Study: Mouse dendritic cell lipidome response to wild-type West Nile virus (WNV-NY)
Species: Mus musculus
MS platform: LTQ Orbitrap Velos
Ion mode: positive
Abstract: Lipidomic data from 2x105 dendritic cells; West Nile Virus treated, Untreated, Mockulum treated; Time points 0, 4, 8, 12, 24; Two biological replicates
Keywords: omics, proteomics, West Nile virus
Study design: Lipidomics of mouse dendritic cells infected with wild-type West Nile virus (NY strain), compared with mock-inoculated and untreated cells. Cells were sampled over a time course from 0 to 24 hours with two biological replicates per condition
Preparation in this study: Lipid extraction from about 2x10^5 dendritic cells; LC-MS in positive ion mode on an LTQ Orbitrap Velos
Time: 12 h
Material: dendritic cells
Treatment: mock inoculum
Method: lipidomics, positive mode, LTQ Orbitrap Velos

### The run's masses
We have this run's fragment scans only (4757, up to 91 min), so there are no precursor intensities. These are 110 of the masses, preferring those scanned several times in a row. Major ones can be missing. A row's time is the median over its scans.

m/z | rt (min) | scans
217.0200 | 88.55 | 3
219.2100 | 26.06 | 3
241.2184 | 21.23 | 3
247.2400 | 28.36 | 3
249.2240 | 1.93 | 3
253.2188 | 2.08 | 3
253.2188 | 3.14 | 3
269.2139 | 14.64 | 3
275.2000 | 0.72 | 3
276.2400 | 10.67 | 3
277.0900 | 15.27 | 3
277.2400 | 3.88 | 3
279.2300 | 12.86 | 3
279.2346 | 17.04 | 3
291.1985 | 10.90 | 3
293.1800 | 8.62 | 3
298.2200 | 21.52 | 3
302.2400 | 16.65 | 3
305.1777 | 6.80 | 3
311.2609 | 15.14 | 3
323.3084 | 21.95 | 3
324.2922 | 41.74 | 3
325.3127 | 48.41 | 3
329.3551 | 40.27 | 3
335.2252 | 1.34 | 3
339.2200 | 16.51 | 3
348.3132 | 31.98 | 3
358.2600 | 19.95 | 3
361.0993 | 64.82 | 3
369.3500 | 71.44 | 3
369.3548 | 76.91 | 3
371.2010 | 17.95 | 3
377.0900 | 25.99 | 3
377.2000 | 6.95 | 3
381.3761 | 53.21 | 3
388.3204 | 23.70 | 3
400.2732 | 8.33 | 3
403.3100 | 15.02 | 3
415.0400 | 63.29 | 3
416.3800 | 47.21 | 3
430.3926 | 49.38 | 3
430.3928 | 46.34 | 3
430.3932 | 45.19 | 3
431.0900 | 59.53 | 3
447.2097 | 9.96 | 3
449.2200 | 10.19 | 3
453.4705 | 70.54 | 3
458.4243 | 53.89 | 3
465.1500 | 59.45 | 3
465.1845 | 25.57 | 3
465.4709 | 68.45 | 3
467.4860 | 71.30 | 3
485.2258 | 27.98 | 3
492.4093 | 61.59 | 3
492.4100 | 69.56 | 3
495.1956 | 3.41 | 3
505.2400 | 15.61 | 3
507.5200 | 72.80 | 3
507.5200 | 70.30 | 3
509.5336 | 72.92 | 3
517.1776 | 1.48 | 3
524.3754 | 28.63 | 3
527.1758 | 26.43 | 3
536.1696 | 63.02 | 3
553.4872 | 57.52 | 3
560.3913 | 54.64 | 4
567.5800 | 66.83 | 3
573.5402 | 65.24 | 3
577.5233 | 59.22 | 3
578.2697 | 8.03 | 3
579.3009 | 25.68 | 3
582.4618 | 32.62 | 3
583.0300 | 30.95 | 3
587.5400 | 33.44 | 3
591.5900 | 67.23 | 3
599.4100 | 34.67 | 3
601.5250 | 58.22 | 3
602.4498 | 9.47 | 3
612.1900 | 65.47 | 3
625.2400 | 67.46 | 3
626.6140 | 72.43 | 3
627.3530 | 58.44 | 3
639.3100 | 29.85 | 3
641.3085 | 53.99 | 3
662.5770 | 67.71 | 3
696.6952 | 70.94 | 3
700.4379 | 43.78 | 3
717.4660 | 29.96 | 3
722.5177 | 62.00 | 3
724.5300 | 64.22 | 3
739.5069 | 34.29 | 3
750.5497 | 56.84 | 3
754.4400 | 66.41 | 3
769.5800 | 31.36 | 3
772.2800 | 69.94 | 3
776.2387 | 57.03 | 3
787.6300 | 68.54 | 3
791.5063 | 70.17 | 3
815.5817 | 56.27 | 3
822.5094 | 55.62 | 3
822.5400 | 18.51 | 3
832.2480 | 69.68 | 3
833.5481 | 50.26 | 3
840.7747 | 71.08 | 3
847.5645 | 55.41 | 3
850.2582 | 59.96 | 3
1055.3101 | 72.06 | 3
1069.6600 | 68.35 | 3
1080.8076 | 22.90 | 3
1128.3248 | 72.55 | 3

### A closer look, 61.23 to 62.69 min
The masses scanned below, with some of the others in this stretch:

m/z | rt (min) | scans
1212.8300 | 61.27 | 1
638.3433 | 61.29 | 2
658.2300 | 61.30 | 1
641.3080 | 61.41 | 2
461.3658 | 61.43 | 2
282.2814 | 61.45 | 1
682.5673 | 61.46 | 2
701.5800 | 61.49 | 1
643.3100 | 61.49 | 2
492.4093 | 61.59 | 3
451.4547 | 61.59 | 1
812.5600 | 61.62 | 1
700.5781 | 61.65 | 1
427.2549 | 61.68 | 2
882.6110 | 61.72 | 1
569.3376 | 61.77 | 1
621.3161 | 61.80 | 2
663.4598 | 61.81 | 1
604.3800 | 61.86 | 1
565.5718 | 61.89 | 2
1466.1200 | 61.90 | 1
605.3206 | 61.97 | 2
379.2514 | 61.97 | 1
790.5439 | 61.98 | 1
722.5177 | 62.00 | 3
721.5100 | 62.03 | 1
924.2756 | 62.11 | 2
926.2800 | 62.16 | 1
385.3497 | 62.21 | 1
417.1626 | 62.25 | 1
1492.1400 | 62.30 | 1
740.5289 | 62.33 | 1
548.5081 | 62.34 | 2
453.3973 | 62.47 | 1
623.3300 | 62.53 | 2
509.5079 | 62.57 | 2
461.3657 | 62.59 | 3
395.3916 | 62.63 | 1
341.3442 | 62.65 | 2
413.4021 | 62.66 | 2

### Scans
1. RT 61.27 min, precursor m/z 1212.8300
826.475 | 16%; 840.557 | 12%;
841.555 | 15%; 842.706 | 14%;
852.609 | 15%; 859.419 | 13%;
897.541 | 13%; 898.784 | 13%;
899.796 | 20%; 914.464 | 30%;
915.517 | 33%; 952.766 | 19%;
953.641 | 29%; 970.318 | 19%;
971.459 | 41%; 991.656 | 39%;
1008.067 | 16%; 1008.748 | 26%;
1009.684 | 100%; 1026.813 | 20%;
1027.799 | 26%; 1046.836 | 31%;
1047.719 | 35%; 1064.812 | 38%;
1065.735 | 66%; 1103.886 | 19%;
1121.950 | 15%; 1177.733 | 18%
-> Tentative composition C61H109N11NaO12+. The selected precursor is its M+2 isotope peak.

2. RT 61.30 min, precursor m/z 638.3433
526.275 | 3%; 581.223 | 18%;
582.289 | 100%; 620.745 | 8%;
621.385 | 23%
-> Tentative composition C33H54NO7P2+. Another ion of the same compound would help confirm this.

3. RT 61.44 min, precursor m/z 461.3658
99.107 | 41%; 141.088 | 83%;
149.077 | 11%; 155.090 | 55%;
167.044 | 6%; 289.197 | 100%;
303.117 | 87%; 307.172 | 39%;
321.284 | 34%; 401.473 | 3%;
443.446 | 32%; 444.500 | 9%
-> Ion formula C29H49O4+; adduct and structure open. A better scan would help confirm this. Some main peaks are unassigned, so the spectrum may be mixed.

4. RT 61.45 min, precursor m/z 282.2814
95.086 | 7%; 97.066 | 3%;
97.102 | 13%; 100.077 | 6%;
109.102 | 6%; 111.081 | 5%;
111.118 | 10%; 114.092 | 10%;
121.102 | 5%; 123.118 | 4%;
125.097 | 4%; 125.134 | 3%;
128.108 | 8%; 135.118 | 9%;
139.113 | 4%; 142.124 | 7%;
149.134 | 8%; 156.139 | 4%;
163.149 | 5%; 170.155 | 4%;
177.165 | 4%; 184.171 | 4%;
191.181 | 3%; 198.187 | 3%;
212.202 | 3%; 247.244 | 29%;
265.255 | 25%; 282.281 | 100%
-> A weak lead: FA 18:1 amide, C18H35NO, [M+H]+.
Annotated peaks:
282.281 = C18H36NO+ (precursor)
265.255 = C18H33O+ loss of NH3
247.244 = C18H31+ loss of H2O + NH3
212.202 = C13H26NO+ loss of C5H10
198.187 = C12H24NO+ loss of C6H12
184.171 = C11H22NO+ loss of C7H14
170.155 = C10H20NO+ loss of C8H16
156.139 = C9H18NO+ loss of C9H18
149.134 = C11H17+
142.124 = C8H16NO+ loss of C10H20
139.113 = C9H15O+ loss of C9H21N
135.118 = C10H15+
128.108 = C7H14NO+ loss of C11H22
125.134 = C9H17+ loss of C9H19NO
125.097 = C8H13O+ loss of C10H23N
123.118 = C9H15+ loss of C9H21NO
121.102 = C9H13+
114.092 = C6H12NO+ loss of C12H24
111.118 = C8H15+ loss of C10H21NO
111.081 = C7H11O+ loss of C11H25N
109.102 = C8H13+ loss of C10H23NO
100.077 = C5H10NO+ loss of C13H26
97.102 = C7H13+ loss of C11H23NO
97.066 = C6H9O+ loss of C12H27N
95.086 = C7H11+ loss of C11H25NO

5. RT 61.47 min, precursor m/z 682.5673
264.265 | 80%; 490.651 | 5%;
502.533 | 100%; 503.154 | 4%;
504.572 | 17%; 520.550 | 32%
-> Likely inorganic or metal-containing ion.

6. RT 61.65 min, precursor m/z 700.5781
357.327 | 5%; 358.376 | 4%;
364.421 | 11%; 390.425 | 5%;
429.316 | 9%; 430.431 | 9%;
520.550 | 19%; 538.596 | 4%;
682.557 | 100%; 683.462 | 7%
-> Tentative composition C40H78NO8+.

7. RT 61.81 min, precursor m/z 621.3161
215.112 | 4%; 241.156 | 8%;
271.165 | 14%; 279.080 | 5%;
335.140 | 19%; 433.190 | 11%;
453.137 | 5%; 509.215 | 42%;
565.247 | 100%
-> Ion formula C33H51O7P2+; adduct and structure open. A better scan would help confirm this.

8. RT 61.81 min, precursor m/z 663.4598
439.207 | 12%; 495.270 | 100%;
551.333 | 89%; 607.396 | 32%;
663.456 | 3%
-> [M+H]+ of C42H63O4P, probably Tris(2,4-di-tert-butylphenyl)phosphate, CC(C)(C)c1ccc(OP(=O)(Oc2ccc(C(C)(C)C)cc2C(C)(C)C)Oc2ccc(C(C)(C)C)cc2C(C)(C)C)c(C(C)(C)C)c1. Likely class: Organic phosphoric acids and derivatives.
Annotated peaks:
663.456 = C42H64O4P+ (precursor)
607.396 = C38H56O4P+ loss of C4H8
551.333 = C34H48O4P+ loss of C8H16
495.270 = C30H40O4P+ loss of C12H24
439.207 = C26H32O4P+
Candidates for C42H63O4P [M+H]+, with the chance of each:
Tris(2,4-di-tert-butylphenyl)phosphate, CC(C)(C)c1ccc(OP(=O)(Oc2ccc(C(C)(C)C)cc2C(C)(C)C)Oc2ccc(C(C)(C)C)cc2C(C)(C)C)c(C(C)(C)C)c1: 80%
tris(3,5-ditert-butylphenyl) phosphate, CC(C)(C)c1cc(OP(=O)(Oc2cc(C(C)(C)C)cc(C(C)(C)C)c2)Oc2cc(C(C)(C)C)cc(C(C)(C)C)c2)cc(C(C)(C)C)c1: 4%
not listed: 16%

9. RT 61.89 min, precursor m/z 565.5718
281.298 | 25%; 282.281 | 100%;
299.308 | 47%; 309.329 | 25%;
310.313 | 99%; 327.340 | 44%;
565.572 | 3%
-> [M+H]+ of C36H72N2O2; probably N-[2-(hexadecanoylamino)ethyl]octadecanamide, CCCCCCCCCCCCCCCCCC(=O)NCCNC(=O)CCCCCCCCCCCCCCC or a near isomer. Likely class: Fatty Acyls.
Annotated peaks:
565.572 = C36H73N2O2+ (precursor)
327.340 = C20H43N2O+
310.313 = C20H40NO+
309.329 = C20H41N2+
299.308 = C18H39N2O+
282.281 = C18H36NO+
281.298 = C18H37N2+

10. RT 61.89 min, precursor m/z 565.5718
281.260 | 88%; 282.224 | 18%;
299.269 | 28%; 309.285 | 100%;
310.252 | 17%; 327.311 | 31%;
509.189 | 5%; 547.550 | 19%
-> Ion formula C36H73N2O2+; adduct and structure open. A better scan would help confirm this.

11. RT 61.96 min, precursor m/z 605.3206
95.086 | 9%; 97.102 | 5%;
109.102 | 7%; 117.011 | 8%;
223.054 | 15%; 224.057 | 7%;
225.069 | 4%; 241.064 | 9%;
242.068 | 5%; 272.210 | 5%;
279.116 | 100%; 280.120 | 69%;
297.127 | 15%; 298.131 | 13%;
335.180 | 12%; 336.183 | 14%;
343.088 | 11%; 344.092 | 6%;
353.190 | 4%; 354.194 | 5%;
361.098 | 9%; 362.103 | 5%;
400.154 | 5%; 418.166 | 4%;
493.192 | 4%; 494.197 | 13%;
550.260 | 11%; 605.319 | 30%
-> [M+H]+ of C33H50O6P2; probably Bis (2,4-di-tert-butylphenyl) pentaerythritol diphosphite, CC(C)(C)c1ccc(OP2OCC3(CO2)COP(Oc2ccc(C(C)(C)C)cc2C(C)(C)C)OC3)c(C(C)(C)C)c1 or a near isomer. Likely class: Benzene and substituted derivatives.
Annotated peaks:
605.319 = C33H51O6P2+ (precursor)
343.088 = C15H21O5P2+
335.180 = C19H28O3P+
279.116 = C15H20O3P+
225.069 = C11H14O3P+
223.054 = C11H12O3P+
109.102 = C8H13+
97.102 = C7H13+
95.086 = C7H11+
Candidates for C33H50O6P2 [M+H]+, with the chance of each:
Bis (2,4-di-tert-butylphenyl) pentaerythritol diphosphite, CC(C)(C)c1ccc(OP2OCC3(CO2)COP(Oc2ccc(C(C)(C)C)cc2C(C)(C)C)OC3)c(C(C)(C)C)c1: 13%
CC(C)(C)c1cccc(C(C)(C)C)c1OP1OCC2(CO1)COP(Oc1c(C(C)(C)C)cccc1C(C)(C)C)OC2: 4%
CC(C)Cc1ccc(OP2OCC3(COP(Oc4ccc(C(C)(C)C)cc4CC(C)C)OC3)CO2)c(C(C)(C)C)c1: 3%
not listed: 80%

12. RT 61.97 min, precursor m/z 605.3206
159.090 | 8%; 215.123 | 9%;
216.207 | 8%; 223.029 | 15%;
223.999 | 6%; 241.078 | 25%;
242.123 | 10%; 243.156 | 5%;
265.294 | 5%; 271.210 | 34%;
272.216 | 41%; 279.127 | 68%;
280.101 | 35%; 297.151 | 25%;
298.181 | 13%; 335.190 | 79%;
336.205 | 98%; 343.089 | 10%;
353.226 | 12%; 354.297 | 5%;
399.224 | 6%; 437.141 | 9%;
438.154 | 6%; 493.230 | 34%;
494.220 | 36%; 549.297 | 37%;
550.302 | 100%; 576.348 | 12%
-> Ion formula C33H51O6P2+; adduct and structure open. A better scan would help confirm this.

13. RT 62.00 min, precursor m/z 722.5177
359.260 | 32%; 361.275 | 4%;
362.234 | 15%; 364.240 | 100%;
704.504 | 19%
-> Ion formula C41H73NO7P+; adduct and structure open. Likely class: Glycerophospholipids. A better scan would help confirm this.
Annotated peaks:
361.275 = C23H37O3+
359.260 = C23H35O3+

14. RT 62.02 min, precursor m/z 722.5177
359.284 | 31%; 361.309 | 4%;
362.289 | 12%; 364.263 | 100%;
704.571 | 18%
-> Tentative composition C41H73NO7P+.
Annotated peaks:
364.263 = C18H39NO4P+
359.284 = C23H37NO2+•

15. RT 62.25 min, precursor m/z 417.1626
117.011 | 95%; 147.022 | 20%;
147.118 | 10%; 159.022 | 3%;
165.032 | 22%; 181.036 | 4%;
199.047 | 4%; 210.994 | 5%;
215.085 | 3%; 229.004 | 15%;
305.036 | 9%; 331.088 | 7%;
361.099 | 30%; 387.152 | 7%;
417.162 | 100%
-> Tentatively CC(C)(C)c1ccc(OP2OCC3(COP(O)OC3)CO2)c(C(C)(C)C)c1 or a related isomer (C19H30O6P2, [M+H]+).
Annotated peaks:
417.162 = C19H31O6P2+ (precursor)
387.152 = C18H29O5P2+ loss of CH2O
361.099 = C15H23O6P2+ loss of C4H8
331.088 = C14H21O5P2+ loss of C5H10O
305.036 = C11H15O6P2+ loss of C8H16
229.004 = C5H11O6P2+ loss of C14H20
210.994 = C5H9O5P2+
147.118 = C11H15+
147.022 = C5H8O3P+
Candidates for C19H30O6P2 [M+H]+, with the chance of each:
CC(C)(C)c1ccc(OP2OCC3(COP(O)OC3)CO2)c(C(C)(C)C)c1: 35%
CC(C)(C)c1cccc(C(C)(C)C)c1OP1OCC2(COP(O)OC2)CO1 (in silico): 3%
not listed: 62%

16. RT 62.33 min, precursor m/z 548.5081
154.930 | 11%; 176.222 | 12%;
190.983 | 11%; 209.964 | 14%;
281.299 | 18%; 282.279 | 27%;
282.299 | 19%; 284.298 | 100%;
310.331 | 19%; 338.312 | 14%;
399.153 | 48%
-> Tentative composition C35H66NO3+.

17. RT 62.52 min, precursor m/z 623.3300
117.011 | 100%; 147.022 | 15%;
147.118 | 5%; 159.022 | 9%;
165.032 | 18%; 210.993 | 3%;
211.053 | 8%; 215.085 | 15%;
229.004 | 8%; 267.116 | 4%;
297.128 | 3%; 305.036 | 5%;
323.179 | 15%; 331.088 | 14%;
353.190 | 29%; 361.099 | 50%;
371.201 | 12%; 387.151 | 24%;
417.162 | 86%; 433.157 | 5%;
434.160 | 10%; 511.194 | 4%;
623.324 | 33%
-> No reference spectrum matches. Ranked ion formulas (unconfirmed): C33H53O7P2+ 0.29.

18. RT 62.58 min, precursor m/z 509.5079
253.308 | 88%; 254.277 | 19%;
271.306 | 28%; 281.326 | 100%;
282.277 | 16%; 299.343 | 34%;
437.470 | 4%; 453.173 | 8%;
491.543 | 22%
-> Ion formula C32H65N2O2+; adduct and structure open. A better scan would help confirm this. Some main peaks are unassigned, so the spectrum may be mixed.

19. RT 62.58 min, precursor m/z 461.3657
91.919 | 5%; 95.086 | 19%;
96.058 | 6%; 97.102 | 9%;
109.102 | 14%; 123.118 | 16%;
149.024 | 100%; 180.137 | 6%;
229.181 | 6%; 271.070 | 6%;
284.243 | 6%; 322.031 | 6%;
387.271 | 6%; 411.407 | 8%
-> Likely formula C29H48O4 ([M+H]+, ion C29H49O4+).
Annotated peaks:
229.181 = C13H25O3+
149.024 = C8H5O3+
123.118 = C9H15+
109.102 = C8H13+
97.102 = C7H13+
95.086 = C7H11+
Candidates for C29H48O4 [M+H]+, with the chance of each:
1-O-decyl 2-O-undecyl benzene-1,2-dicarboxylate, CCCCCCCCCCCOC(=O)c1ccccc1C(=O)OCCCCCCCCCC: 19%
2-henicosoxycarbonylbenzoic acid, CCCCCCCCCCCCCCCCCCCCCOC(=O)c1ccccc1C(=O)O: 7%
1-O-decyl 2-O-(9-methyldecyl) benzene-1,2-dicarboxylate, CCCCCCCCCCOC(=O)c1ccccc1C(=O)OCCCCCCCCC(C)C: 3%
not listed: 71%

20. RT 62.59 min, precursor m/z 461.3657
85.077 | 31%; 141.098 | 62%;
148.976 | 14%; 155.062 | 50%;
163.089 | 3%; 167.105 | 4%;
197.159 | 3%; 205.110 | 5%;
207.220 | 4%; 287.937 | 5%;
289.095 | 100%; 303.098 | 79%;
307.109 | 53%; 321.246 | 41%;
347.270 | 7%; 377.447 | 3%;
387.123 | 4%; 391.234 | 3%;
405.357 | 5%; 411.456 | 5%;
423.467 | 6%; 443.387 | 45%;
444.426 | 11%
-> Ion formula C29H49O4+; adduct and structure open. A better scan would help confirm this. Some main peaks are unassigned, so the spectrum may be mixed.

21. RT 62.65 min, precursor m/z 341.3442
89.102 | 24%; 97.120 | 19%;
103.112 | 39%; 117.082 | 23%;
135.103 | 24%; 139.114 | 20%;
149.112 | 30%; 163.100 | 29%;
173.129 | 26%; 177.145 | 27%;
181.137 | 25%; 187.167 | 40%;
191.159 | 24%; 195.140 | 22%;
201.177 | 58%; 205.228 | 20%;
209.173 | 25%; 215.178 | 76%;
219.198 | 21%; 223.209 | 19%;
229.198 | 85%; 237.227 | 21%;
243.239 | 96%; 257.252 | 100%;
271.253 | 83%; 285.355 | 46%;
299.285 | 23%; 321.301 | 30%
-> Ion formula C22H45O2+; adduct and structure open. A better scan would help confirm this. Some main peaks are unassigned, so the spectrum may be mixed.

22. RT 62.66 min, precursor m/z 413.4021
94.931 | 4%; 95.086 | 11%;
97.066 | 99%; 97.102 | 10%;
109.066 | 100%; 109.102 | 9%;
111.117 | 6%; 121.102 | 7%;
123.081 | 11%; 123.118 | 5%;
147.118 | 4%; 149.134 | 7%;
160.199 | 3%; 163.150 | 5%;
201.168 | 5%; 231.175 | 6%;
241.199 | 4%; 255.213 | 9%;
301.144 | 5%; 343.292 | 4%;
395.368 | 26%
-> Likely formula C26H52O3 ([M+H]+, ion C26H53O3+).
Annotated peaks:
163.150 = C12H19+
149.134 = C11H17+
147.118 = C11H15+
123.118 = C9H15+
123.081 = C8H11O+
121.102 = C9H13+
111.117 = C8H15+
109.102 = C8H13+
109.066 = C7H9O+
97.102 = C7H13+
97.066 = C6H9O+
95.086 = C7H11+

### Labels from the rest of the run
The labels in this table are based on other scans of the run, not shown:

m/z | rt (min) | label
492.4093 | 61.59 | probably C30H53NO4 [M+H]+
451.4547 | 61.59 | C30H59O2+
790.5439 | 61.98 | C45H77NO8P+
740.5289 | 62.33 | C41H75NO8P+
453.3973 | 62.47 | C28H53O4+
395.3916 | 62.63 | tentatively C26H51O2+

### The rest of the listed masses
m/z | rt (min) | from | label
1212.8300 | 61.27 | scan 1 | perhaps an isotope peak of C61H109N11NaO12+
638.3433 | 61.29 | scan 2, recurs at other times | tentatively C33H54NO7P2+ (perhaps background, or a peak's tail)
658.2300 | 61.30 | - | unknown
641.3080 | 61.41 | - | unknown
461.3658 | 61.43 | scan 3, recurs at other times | probably C29H49O4+ (the spectrum may be mixed) (perhaps background, or a peak's tail)
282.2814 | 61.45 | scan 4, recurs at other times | tentatively FA 18:1 amide, C18H35NO [M+H]+, usually a lab contaminant (perhaps background, or a peak's tail)
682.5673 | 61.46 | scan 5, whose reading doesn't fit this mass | unknown
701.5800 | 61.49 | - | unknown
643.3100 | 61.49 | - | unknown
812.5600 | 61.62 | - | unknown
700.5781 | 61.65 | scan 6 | tentatively C40H78NO8+
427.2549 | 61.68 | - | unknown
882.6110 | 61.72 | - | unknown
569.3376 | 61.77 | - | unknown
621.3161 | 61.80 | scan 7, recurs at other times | probably C33H51O7P2+ (perhaps background, or a peak's tail)
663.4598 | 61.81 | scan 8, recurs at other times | likely Tris(2,4-di-tert-butylphenyl)phosphate, C42H63O4P [M+H]+, usually a lab contaminant (perhaps background, or a peak's tail)
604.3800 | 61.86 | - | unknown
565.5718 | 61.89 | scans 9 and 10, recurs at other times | likely N-[2-(hexadecanoylamino)ethyl]octadecanamide or an isomer, C36H72N2O2 [M+H]+, usually a lab contaminant (perhaps background, or a peak's tail)
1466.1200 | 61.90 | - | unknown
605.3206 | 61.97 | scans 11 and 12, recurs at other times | likely Bis (2,4-di-tert-butylphenyl) pentaerythritol diphosphite or an isomer, C33H50O6P2 [M+H]+, usually a lab contaminant (perhaps background, or a peak's tail)
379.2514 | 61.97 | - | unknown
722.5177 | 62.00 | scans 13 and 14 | probably C41H73NO7P+
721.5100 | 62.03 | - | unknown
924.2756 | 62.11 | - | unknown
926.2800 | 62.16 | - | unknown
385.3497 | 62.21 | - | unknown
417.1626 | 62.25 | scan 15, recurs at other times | tentatively CC(C)(C)c1ccc(OP2OCC3(COP(O)OC3)CO2)c(C(C)(C)C)c1 or an isomer, C19H30O6P2 [M+H]+, usually a lab contaminant (perhaps background, or a peak's tail)
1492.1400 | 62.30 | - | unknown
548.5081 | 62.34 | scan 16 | tentatively C35H66NO3+
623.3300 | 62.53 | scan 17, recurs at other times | unknown (perhaps background, or a peak's tail)
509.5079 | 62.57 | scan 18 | probably C32H65N2O2+ (the spectrum may be mixed)
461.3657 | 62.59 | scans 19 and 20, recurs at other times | probably C29H48O4 [M+H]+ (perhaps background, or a peak's tail)
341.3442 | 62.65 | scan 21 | probably C22H45O2+ (the spectrum may be mixed)
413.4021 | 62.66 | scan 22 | probably C26H52O3 [M+H]+